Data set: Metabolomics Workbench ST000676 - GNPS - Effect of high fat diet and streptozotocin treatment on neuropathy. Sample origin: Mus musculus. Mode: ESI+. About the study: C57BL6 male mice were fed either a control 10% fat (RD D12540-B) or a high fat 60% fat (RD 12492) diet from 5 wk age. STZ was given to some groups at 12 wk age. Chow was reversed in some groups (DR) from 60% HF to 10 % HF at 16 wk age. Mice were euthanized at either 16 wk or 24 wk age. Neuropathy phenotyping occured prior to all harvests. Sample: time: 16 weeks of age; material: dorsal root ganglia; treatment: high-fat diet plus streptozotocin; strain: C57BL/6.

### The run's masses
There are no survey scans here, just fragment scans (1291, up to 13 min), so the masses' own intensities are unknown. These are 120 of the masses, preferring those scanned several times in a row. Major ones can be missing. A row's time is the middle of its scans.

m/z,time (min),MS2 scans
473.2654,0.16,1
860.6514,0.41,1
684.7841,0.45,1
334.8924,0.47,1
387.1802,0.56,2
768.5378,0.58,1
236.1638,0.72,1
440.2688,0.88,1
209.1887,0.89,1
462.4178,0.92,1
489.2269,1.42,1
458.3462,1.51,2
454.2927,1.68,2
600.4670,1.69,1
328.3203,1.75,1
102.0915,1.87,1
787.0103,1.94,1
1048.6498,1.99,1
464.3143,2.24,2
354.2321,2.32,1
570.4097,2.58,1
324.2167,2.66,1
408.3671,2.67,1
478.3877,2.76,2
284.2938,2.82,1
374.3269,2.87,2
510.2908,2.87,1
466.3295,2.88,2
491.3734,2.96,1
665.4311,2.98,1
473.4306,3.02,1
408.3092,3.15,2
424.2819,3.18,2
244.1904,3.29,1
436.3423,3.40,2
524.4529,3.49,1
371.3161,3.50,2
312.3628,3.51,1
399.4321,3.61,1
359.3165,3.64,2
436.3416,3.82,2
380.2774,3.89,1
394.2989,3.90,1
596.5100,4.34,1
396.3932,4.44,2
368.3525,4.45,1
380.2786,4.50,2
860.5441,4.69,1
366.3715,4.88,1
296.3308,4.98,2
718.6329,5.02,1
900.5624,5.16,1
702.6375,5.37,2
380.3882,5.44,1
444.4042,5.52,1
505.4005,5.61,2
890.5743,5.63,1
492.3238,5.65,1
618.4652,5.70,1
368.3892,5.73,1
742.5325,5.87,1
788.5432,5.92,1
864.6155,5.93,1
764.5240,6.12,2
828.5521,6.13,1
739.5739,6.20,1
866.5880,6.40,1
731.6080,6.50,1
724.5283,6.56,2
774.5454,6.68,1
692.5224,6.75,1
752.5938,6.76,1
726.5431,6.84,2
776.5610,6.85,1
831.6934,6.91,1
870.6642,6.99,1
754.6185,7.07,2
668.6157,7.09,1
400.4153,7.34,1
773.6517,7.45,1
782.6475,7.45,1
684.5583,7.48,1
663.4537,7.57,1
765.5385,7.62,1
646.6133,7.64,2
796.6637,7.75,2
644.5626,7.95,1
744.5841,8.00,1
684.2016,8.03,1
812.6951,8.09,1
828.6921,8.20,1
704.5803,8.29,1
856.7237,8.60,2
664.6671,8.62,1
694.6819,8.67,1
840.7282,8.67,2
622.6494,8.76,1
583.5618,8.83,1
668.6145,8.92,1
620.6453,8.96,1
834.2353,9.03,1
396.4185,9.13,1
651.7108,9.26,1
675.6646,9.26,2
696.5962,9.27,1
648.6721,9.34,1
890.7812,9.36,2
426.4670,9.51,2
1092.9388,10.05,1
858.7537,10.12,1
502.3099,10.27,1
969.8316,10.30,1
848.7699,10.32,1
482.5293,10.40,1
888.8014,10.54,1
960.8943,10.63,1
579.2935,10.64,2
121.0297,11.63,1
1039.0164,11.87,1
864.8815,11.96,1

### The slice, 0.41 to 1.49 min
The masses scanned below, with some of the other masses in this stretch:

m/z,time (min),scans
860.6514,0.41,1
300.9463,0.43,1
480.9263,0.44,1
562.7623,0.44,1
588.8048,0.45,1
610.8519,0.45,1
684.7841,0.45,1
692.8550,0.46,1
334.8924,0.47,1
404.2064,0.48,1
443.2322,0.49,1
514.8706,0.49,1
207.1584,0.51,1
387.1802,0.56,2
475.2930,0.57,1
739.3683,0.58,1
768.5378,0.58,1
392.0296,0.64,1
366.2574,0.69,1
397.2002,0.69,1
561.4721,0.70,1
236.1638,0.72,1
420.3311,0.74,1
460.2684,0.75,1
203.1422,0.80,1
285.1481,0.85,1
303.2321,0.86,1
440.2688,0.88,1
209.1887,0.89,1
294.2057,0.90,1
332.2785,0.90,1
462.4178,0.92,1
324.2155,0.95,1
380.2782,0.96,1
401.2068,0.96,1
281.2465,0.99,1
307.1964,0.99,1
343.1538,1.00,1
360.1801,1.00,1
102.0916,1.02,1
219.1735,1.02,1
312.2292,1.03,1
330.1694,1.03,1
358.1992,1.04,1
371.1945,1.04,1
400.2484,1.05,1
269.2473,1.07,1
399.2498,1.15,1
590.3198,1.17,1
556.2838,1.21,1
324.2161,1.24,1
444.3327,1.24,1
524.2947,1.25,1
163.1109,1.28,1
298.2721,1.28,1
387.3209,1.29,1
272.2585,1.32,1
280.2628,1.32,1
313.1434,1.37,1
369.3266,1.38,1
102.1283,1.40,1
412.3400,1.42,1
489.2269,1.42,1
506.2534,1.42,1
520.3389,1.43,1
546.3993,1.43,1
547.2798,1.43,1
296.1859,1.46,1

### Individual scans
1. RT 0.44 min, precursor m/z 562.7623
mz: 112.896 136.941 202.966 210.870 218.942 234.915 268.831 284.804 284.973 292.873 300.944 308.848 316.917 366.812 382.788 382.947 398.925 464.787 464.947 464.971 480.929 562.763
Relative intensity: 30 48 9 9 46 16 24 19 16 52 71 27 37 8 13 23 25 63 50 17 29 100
Likely inorganic or metal-containing ion. (p = 0.80)

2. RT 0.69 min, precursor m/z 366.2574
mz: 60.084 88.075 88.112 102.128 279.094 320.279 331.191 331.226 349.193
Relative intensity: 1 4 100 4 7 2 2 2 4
By mass alone: 88.112 C5H14N+. Ranked ion formulas (unconfirmed): C20H36N3OS+, score 0.16. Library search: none.

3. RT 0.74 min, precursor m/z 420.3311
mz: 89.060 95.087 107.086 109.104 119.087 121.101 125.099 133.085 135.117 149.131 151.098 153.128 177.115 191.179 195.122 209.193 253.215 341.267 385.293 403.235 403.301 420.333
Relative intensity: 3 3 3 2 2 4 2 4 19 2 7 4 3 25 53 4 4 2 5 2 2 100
Fragments: 195.122 C8H19O5+, 191.179 C14H23+, 135.117 C10H15+. Ion C22H46NO6+, likely [M+NH4]+ of C22H42O6; structure open. (p = 0.82)

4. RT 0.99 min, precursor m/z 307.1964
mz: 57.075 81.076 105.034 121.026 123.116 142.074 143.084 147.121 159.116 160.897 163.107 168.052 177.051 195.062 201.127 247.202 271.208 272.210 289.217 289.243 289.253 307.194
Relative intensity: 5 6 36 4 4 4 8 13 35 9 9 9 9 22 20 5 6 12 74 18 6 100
By mass alone: 163.107 C6H15N2O3+. No formula scored well. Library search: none.

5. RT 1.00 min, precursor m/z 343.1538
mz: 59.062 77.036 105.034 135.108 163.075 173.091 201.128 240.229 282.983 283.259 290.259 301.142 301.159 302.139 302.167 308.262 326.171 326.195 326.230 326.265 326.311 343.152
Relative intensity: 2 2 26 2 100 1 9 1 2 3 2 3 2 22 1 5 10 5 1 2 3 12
[M+H]+ of C20H22O5; probably Di(propylene glycol) dibenzoate, CC(COCC(C)OC(=O)c1ccccc1)OC(=O)c1ccccc1 or a near isomer. A better scan would help confirm this. (p = 0.71).
Chance of each structure for C20H22O5 [M+H]+: 0.42 Di(propylene glycol) dibenzoate, CC(COCC(C)OC(=O)c1ccccc1)OC(=O)c1ccccc1; 0.06 2-(2-benzoyloxypropoxy)propyl benzoate, CC(COC(=O)c1ccccc1)OCC(C)OC(=O)c1ccccc1; 0.05 3-(3-benzoyloxypropoxy)propyl benzoate, O=C(OCCCOCCCOC(=O)c1ccccc1)c1ccccc1; 0.47 other

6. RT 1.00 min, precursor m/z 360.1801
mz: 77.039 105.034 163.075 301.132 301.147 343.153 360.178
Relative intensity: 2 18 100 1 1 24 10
Comes out with scan 5, and together they fit one molecule, C20H22O5, as [M+H]+ there and [M+NH4]+ here. Neutral losses: NH3 to 343.153. Tentatively Di(propylene glycol) dibenzoate, CC(COCC(C)OC(=O)c1ccccc1)OC(=O)c1ccccc1 or a related isomer (C20H22O5, [M+NH4]+). (p = 0.58).
Chance of each structure for C20H22O5 [M+NH4]+: 0.40 Di(propylene glycol) dibenzoate, CC(COCC(C)OC(=O)c1ccccc1)OC(=O)c1ccccc1; 0.08 3-(3-benzoyloxypropoxy)propyl benzoate, O=C(OCCCOCCCOC(=O)c1ccccc1)c1ccccc1; 0.04 2-(2-benzoyloxypropoxy)propyl benzoate, CC(COC(=O)c1ccccc1)OCC(C)OC(=O)c1ccccc1; 0.03 2-(1-benzoyloxypropan-2-yloxy)propyl benzoate, CC(COC(=O)c1ccccc1)OC(C)COC(=O)c1ccccc1; 0.45 other

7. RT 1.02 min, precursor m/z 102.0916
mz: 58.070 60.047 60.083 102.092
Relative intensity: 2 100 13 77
Tentative composition C5H12NO+.

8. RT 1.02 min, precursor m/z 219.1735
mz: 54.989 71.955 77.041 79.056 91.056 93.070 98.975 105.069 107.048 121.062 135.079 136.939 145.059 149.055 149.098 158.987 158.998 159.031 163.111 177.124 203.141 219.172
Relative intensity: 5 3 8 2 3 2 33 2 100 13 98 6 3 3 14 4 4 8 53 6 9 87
Neutral losses: C4H8 to 163.111. Ranked ion formulas (unconfirmed): C15H23O+, score 0.65. If C15H23O+: assigned ions: 163.111 C11H15O+, 135.079 C9H11O+, 107.048 C7H7O+. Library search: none.

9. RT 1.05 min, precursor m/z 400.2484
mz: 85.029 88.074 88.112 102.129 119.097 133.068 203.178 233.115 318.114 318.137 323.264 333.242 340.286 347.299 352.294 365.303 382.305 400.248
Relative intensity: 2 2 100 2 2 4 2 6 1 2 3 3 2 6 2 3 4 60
Tentative composition C22H35NNaO4+. This ion alone may not settle the call. (p = 0.61)

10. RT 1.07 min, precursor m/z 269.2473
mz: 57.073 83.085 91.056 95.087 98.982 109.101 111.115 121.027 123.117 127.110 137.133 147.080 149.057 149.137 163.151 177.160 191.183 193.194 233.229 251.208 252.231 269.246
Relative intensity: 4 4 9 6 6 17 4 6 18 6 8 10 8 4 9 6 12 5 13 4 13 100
Tentative composition C17H33O2+. A better scan would help confirm this.

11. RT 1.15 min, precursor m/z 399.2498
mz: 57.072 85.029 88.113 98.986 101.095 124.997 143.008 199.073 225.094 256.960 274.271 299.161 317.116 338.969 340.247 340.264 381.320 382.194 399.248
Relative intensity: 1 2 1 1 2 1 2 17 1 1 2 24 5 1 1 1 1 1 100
Tentatively Tri(butoxyethyl)phosphate, CCCCOCCOP(=O)(OCCOCCCC)OCCOCCCC or a related isomer (C18H39O7P, [M+H]+). (p = 0.53). Likely class: Organic phosphoric acids and derivatives. A better scan would help confirm this.
Chance of each structure for C18H39O7P [M+H]+: 0.12 Tri(butoxyethyl)phosphate, CCCCOCCOP(=O)(OCCOCCCC)OCCOCCCC; 0.88 other

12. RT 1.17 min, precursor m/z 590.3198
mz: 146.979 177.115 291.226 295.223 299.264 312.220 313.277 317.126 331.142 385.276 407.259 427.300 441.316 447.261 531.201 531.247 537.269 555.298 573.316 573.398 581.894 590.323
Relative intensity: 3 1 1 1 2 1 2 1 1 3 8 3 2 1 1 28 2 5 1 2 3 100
Neutral losses: C3H9N to 531.247. Assigned product ions: 531.247 C27H41NaO7P+, 407.259 C27H35O3+, 331.142 C17H25NaO3P+. Tentatively the lipid LPC 22:6 (C30H50NO7P, [M+Na]+). (p = 0.59)

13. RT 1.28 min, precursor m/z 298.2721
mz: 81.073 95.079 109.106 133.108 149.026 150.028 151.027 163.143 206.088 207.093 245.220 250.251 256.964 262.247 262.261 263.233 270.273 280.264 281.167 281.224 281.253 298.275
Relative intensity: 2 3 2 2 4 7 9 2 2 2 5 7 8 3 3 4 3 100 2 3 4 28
Peaks explained: 280.264 C18H34NO+, 250.251 C17H32N+. Ion C18H36NO2+, likely [M+H]+ of C18H35NO2; structure open. (p = 0.93)

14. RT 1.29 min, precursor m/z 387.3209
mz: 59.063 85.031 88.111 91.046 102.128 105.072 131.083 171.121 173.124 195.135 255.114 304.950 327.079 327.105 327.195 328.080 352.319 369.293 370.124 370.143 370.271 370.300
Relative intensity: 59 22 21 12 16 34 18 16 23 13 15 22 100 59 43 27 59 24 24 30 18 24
By mass alone: 102.128 C6H16N+, 88.111 C5H14N+. No formula scored well. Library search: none.

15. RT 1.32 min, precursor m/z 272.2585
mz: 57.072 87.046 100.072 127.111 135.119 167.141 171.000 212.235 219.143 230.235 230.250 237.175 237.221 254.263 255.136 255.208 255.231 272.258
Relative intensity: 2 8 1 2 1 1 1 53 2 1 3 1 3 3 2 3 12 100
Neutral losses: NH3 to 255.231. The ion is C16H34NO2+. A better scan would help confirm this.

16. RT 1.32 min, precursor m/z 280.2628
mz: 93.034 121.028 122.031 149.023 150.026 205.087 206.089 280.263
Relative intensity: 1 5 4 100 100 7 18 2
Comes out with scan 13, and together they fit one molecule, C18H35NO2, as [M+H]+ there and [M+H-H2O]+ here. The ion is then C18H34NO+.

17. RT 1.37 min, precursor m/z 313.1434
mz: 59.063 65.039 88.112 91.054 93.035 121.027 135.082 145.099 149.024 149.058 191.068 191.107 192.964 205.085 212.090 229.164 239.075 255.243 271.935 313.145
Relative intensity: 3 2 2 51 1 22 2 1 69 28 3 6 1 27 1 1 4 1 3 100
Peaks explained: 205.085 C12H13O3+, 149.024 C8H5O3+, 91.054 C7H7+. Tentatively Benzyl butyl phthalate, CCCCOC(=O)c1ccccc1C(=O)OCc1ccccc1 or a related isomer (C19H20O4, [M+H]+). (p = 0.70) Likely class: Benzene and substituted derivatives.

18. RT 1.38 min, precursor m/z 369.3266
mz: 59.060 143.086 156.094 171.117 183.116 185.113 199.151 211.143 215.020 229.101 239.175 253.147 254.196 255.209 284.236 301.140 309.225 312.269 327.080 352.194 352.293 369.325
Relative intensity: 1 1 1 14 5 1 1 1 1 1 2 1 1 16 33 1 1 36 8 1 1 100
Ion C25H41N2+, likely [M+H]+ of C25H40N2; structure open. (p = 0.88)

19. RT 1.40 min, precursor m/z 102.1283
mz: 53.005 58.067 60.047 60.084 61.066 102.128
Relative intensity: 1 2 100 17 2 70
Tentative composition C6H16N+.

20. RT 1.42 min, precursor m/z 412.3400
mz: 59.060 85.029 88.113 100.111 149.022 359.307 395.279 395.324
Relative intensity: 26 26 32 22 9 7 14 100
By mass alone: 85.029 C4H5O2+, 59.060 C2H7N2+. No formula scored well. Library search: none.

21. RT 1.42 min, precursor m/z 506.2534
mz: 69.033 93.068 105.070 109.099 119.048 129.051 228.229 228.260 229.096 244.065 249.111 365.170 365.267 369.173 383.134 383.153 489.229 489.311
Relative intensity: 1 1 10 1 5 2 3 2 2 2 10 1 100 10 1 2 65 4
By mass alone: 105.070 C8H9+. No formula scored well. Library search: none.

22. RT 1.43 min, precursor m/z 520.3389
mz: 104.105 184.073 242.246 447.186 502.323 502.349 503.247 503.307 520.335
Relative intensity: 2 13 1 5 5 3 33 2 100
The ion is C26H51NO7P+. A better scan would help confirm this.

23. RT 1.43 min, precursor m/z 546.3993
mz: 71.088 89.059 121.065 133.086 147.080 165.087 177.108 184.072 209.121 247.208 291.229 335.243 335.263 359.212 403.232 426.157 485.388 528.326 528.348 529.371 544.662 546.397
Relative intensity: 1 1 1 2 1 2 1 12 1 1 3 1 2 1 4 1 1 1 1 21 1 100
Neutral losses: NH3 to 529.371. By mass alone: 133.086 C6H13O3+, 89.059 C4H9O2+. No formula scored well. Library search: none.

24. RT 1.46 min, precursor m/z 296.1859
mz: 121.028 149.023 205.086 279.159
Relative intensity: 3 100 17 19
Neutral losses: NH3 to 279.159. Fragment formulas: 279.159 C16H23O4+, 149.023 C8H5O3+. Tentatively Dibutyl phthalate, CCCCOC(=O)c1ccccc1C(=O)OCCCC or a related isomer (C16H22O4, [M+NH4]+). (p = 0.53) Likely class: Benzene and substituted derivatives.

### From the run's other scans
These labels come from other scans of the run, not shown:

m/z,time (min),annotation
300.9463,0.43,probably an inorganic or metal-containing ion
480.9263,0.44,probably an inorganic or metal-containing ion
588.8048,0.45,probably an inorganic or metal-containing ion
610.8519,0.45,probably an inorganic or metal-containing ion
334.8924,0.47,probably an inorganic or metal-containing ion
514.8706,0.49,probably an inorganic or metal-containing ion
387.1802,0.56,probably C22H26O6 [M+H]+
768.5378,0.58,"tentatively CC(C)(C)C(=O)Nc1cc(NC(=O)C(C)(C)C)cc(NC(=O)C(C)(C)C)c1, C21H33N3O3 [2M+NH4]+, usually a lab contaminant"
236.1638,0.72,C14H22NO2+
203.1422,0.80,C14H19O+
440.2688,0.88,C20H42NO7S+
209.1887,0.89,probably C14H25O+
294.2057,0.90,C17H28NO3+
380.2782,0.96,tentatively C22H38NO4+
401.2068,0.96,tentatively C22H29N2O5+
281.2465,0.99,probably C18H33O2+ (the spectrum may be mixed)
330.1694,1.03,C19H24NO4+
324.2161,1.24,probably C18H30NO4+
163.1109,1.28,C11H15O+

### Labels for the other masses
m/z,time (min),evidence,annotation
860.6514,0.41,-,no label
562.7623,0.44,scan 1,probably an inorganic or metal-containing ion
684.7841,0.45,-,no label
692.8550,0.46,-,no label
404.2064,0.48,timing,probably [M+NH4]+ of the molecule that gives 387.1802 (C22H26O6)
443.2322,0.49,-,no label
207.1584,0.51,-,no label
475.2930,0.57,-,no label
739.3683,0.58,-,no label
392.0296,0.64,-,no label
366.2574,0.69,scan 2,no label
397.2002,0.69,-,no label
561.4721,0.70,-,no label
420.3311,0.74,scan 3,probably C22H42O6 [M+NH4]+
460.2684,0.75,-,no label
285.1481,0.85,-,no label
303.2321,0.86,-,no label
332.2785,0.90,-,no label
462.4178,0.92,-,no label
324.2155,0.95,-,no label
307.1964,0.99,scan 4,no label
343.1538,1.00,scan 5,"likely Di(propylene glycol) dibenzoate or an isomer, C20H22O5 [M+H]+, usually a lab contaminant"
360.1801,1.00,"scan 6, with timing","probably [M+NH4]+ of the molecule that gives 343.1538 (likely Di(propylene glycol) dibenzoate or an isomer), usually a lab contaminant"
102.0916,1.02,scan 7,tentatively C5H12NO+
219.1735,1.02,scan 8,no label
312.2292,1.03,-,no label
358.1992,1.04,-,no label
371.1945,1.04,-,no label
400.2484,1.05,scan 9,tentatively C22H35NNaO4+
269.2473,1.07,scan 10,tentatively C17H33O2+
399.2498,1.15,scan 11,"tentatively Tri(butoxyethyl)phosphate or an isomer, C18H39O7P [M+H]+, usually a lab contaminant"
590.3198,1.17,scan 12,"tentatively LPC 22:6, C30H50NO7P [M+Na]+"
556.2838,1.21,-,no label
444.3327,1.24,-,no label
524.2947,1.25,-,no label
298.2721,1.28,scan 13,probably C18H35NO2 [M+H]+
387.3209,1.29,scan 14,no label
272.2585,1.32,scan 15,probably C16H34NO2+
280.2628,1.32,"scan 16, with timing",probably [M+H-H2O]+ of the molecule that gives 298.2721 (C18H35NO2)
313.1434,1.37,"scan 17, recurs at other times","tentatively Benzyl butyl phthalate or an isomer, C19H20O4 [M+H]+, usually a lab contaminant (perhaps background, or a peak's tail)"
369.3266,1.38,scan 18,probably C25H40N2 [M+H]+
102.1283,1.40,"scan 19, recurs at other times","tentatively C6H16N+ (perhaps background, or a peak's tail)"
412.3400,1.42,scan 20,no label
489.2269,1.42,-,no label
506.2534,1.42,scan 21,no label
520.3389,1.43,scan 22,probably C26H51NO7P+
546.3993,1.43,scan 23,no label
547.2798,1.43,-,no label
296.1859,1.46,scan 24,"tentatively Dibutyl phthalate or an isomer, C16H22O4 [M+NH4]+, usually a lab contaminant"

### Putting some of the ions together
- At 0.56 min, 2 masses probably come from one molecule, C22H26O6: 387.1802 [M+H]+ and 404.2064 [M+NH4]+.
- At 1.00 min, 2 masses probably come from one molecule, likely Di(propylene glycol) dibenzoate or an isomer (C20H22O5), usually a lab contaminant: 343.1538 [M+H]+ and 360.1801 [M+NH4]+.
- At 1.28 min, 2 masses probably come from one molecule, C18H35NO2: 298.2721 [M+H]+ and 280.2628 [M+H-H2O]+.